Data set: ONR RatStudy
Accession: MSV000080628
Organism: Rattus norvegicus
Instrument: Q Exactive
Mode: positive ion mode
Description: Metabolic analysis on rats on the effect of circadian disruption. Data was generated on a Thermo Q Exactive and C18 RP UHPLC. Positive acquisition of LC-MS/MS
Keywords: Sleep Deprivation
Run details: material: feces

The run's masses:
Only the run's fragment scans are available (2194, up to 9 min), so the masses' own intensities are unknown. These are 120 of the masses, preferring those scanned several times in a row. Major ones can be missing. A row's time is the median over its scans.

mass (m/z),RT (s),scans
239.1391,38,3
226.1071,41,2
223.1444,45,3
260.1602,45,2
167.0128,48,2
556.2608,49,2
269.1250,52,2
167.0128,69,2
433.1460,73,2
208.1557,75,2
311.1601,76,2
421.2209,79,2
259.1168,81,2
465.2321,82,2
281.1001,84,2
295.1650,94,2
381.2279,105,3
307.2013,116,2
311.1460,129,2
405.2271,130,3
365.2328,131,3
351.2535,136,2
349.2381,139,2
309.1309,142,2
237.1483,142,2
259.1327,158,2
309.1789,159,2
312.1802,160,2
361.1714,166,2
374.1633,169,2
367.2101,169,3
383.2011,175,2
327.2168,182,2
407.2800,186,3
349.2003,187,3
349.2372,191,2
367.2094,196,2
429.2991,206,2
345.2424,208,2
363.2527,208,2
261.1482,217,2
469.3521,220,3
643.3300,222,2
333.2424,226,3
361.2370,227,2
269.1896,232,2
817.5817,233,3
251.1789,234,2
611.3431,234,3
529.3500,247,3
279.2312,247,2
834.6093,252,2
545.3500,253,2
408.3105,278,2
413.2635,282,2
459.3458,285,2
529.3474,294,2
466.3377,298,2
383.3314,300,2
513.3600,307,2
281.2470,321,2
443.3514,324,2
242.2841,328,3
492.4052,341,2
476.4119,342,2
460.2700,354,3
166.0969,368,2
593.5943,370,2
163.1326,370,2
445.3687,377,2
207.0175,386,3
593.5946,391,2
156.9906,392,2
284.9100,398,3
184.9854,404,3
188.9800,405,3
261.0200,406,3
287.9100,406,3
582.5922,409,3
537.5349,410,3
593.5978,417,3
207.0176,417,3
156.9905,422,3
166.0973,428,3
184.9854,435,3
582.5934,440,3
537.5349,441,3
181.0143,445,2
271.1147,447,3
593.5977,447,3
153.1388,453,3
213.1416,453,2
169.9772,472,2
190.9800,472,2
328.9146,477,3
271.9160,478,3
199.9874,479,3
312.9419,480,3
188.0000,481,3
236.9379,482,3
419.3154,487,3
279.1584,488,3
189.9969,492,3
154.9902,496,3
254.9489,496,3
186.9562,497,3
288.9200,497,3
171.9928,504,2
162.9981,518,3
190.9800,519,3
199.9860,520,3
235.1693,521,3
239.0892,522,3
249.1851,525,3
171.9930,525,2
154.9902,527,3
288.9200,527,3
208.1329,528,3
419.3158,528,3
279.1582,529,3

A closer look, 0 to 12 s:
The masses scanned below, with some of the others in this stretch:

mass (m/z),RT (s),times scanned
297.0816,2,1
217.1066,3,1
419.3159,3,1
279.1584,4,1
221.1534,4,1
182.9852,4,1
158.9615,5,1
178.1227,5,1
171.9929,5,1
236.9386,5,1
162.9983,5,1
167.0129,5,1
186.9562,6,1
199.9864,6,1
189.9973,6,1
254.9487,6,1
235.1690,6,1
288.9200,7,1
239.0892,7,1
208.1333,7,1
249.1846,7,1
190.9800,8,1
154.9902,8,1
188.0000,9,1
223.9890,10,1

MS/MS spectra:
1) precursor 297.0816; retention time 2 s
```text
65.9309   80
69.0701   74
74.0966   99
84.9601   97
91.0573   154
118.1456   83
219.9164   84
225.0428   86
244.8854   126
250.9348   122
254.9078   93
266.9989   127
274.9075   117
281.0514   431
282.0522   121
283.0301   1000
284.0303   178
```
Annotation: Reads as metal adduct ion. This scan alone may not settle the call.

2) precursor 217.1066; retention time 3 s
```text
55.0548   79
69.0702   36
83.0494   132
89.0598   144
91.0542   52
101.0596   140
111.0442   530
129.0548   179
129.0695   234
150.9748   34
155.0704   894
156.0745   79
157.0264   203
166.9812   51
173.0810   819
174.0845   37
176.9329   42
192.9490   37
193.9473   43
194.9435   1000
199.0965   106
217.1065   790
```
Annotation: Composition C10H17O5+; not identified further. This scan alone may not settle the call.
Peak assignments: 55.0548 C4H7+ | 83.0494 C5H7O+ | 89.0598 C4H9O2+ | 91.0542 C7H7+ | 101.0596 C5H9O2+ | 111.0442 C6H7O2+ | 129.0548 C6H9O3+ | 155.0704 C8H11O3+ | 173.0810 C8H13O4+ | 199.0965 C10H15O4+ | 217.1065 C10H17O5+ precursor

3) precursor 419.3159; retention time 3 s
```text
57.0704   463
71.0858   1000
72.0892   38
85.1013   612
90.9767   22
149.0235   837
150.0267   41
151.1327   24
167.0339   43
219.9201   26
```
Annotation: Ion C26H43O4+, likely [M+H]+ of C26H42O4; structure open. Likely class: Benzene and substituted derivatives.
Peak assignments: 57.0704 C4H9+ | 71.0858 C5H11+ | 85.1013 C6H13+ | 149.0235 C8H5O3+ | 167.0339 C8H7O4+

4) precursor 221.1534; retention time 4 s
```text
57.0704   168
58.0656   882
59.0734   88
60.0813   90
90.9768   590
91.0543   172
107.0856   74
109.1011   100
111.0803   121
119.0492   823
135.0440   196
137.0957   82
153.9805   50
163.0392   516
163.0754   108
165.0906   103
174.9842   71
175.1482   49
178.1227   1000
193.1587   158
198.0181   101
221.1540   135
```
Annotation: Ion C14H21O2+, likely [M+H]+ of C14H20O2; structure open. Some main peaks are unassigned, so the spectrum may be mixed.

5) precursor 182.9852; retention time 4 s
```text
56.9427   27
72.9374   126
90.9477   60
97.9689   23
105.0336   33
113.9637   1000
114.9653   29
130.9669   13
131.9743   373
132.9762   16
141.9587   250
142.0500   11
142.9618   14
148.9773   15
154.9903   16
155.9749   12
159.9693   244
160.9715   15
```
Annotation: Reads as inorganic or metal-containing ion.

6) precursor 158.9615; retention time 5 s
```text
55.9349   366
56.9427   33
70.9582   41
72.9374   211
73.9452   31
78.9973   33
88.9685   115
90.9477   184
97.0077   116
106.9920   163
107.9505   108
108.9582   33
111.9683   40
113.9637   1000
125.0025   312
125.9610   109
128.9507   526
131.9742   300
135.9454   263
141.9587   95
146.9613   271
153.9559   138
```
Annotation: Reads as salt cluster ion.

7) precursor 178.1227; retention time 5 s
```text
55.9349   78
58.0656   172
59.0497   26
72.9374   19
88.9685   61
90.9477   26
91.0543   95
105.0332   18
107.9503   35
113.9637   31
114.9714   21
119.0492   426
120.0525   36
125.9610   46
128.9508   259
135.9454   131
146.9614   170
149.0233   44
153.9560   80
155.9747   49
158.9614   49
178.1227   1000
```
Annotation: [M]+ of C11H16NO; a weak lead is trimethyl(phenacyl)azanium, C[N+](C)(C)CC(=O)c1ccccc1 or something close to it.

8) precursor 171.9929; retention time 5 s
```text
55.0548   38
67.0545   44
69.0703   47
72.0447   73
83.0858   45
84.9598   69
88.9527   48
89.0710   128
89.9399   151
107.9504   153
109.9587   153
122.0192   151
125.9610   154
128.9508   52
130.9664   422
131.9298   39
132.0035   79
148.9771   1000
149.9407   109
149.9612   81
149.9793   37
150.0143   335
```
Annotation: Reads as inorganic or metal-containing ion.

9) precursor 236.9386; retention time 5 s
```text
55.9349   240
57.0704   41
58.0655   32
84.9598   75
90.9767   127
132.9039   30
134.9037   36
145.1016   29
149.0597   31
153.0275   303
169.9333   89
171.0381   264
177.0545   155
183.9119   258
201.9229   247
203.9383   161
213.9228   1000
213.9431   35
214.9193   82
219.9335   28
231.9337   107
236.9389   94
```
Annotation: Reads as inorganic or metal-containing ion.

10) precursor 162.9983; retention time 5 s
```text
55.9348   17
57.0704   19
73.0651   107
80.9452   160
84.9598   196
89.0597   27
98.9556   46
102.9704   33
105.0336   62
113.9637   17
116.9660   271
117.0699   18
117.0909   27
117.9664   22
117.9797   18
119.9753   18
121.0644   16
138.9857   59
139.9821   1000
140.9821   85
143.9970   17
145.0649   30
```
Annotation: Reads as inorganic or metal-containing ion.

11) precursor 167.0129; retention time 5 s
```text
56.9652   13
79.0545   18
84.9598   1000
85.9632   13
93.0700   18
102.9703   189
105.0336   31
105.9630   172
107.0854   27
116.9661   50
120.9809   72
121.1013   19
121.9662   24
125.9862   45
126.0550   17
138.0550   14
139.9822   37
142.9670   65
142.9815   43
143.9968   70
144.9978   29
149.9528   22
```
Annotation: Reads as inorganic or metal-containing ion.

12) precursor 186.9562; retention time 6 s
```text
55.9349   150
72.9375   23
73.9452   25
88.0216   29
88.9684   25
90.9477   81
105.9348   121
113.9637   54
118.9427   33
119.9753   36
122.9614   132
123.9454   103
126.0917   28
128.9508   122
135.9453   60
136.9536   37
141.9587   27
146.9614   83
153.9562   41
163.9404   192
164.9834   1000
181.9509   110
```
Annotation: Reads as inorganic or metal-containing ion.

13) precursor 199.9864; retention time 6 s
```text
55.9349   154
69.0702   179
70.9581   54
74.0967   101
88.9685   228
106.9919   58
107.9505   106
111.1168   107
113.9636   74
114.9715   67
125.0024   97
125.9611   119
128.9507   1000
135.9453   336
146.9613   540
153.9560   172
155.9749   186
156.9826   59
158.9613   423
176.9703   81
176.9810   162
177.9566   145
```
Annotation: Reads as inorganic or metal-containing ion.

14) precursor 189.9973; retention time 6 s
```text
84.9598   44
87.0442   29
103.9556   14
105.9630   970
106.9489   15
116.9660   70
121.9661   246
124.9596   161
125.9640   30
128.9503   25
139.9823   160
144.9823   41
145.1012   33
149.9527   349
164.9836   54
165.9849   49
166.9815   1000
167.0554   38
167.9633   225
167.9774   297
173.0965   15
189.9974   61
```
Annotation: Reads as inorganic or metal-containing ion.

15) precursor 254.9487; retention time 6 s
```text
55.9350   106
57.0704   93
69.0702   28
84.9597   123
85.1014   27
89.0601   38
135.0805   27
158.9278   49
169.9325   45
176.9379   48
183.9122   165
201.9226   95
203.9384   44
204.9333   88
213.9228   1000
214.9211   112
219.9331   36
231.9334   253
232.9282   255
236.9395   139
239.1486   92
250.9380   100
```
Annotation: Reads as inorganic or metal-containing ion.

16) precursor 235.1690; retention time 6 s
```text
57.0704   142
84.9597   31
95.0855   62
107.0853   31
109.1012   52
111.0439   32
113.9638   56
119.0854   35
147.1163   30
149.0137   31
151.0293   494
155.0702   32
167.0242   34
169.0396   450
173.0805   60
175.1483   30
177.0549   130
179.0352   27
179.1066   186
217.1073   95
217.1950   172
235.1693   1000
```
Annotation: Ion C15H23O2+, likely [M+H]+ of C15H22O2; structure open.

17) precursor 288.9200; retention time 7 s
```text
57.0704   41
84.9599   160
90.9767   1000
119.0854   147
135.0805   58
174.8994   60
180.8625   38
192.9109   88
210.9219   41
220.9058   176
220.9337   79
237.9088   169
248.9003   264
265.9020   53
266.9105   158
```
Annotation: Reads as inorganic or metal-containing ion.

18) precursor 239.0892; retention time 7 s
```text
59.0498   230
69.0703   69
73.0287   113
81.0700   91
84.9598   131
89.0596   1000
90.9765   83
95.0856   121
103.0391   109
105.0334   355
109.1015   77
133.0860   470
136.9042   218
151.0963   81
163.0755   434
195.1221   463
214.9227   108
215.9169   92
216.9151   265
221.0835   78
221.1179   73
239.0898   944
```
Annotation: [M+Na]+ of C10H16O5; best candidate, uncertain: Lactone G (AA-DEG), O=C1CCCCC(=O)OCCOCCO1. Another ion of the same compound would help confirm this.
Peak assignments: 59.0498 C3H7O+ | 69.0703 C5H9+ | 73.0287 C3H5O2+ | 81.0700 C6H9+ | 89.0596 C4H9O2+ | 95.0856 C7H11+ | 103.0391 C4H7O3+ | 105.0334 C7H5O+ | 109.1015 C8H13+ | 133.0860 C6H13O3+ | 151.0963 C6H15O4+ | 163.0755 C10H11O2+ | 239.0898 C10H16NaO5+ precursor

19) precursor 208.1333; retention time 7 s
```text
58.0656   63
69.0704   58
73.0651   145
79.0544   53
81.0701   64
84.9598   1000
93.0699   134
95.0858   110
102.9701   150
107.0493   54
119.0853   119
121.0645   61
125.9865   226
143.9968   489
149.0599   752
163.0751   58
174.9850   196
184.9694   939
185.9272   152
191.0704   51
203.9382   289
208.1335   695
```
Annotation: Best ion formula, uncertain: C12H18NO2+. The call may need more than this one scan. Some main peaks are unassigned, so the spectrum may be mixed.

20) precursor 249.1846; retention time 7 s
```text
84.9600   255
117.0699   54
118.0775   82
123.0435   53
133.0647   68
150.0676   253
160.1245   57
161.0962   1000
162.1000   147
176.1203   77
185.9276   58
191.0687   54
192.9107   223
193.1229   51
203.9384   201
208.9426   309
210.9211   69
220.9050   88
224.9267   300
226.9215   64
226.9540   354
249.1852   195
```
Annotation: Ion C16H25O2+, likely [M+H]+ of C16H24O2; structure open. Some main peaks are unassigned, so the spectrum may be mixed.

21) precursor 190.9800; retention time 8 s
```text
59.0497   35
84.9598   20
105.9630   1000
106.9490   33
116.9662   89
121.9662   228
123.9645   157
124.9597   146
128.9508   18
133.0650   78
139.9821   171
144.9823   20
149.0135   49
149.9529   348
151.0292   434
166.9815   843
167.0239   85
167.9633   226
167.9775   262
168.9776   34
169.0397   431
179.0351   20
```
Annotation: Reads as inorganic or metal-containing ion.

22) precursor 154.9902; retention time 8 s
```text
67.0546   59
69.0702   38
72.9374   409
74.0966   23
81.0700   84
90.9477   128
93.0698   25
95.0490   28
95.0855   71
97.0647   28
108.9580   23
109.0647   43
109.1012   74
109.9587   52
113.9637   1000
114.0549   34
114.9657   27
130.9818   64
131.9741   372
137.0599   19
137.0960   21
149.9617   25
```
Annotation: Reads as inorganic or metal-containing ion.

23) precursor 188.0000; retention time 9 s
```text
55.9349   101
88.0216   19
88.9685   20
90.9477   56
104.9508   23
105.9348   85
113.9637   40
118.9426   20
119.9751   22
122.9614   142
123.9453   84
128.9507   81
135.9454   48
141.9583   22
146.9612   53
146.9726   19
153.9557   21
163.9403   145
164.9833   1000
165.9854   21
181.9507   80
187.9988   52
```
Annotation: Reads as inorganic or metal-containing ion.

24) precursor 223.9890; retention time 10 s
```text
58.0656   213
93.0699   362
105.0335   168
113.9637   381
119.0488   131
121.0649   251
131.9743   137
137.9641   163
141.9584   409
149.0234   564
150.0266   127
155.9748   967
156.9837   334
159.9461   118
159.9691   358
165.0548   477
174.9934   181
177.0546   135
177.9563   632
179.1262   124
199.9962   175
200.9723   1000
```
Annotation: Reads as inorganic or metal-containing ion.

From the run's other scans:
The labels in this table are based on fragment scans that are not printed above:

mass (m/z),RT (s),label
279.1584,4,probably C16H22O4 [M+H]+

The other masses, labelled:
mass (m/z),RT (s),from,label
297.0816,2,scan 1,probably a metal adduct ion
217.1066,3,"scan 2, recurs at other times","probably C10H17O5+ (perhaps background, or a peak's tail)"
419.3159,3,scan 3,probably C26H42O4 [M+H]+
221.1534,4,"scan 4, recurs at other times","probably C14H20O2 [M+H]+ (the spectrum may be mixed) (perhaps background, or a peak's tail)"
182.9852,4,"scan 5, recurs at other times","probably an inorganic or metal-containing ion (perhaps background, or a peak's tail)"
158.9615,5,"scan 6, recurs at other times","probably a salt cluster ion (perhaps background, or a peak's tail)"
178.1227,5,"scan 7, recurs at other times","tentatively trimethyl(phenacyl)azanium or an isomer, C11H16NO [M]+ (perhaps background, or a peak's tail)"
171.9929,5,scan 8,probably an inorganic or metal-containing ion
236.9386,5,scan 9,probably an inorganic or metal-containing ion
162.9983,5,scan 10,probably an inorganic or metal-containing ion
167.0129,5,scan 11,probably an inorganic or metal-containing ion
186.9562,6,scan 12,probably an inorganic or metal-containing ion
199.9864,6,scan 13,probably an inorganic or metal-containing ion
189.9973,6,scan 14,probably an inorganic or metal-containing ion
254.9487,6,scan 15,probably an inorganic or metal-containing ion
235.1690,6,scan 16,probably C15H22O2 [M+H]+
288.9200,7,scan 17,probably an inorganic or metal-containing ion
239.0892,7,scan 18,"tentatively Lactone G (AA-DEG), C10H16O5 [M+Na]+, usually a lab contaminant"
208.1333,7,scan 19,tentatively C12H18NO2+ (the spectrum may be mixed)
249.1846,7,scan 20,probably C16H24O2 [M+H]+ (the spectrum may be mixed)
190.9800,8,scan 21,probably an inorganic or metal-containing ion
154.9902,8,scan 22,probably an inorganic or metal-containing ion
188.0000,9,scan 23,probably an inorganic or metal-containing ion
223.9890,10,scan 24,probably an inorganic or metal-containing ion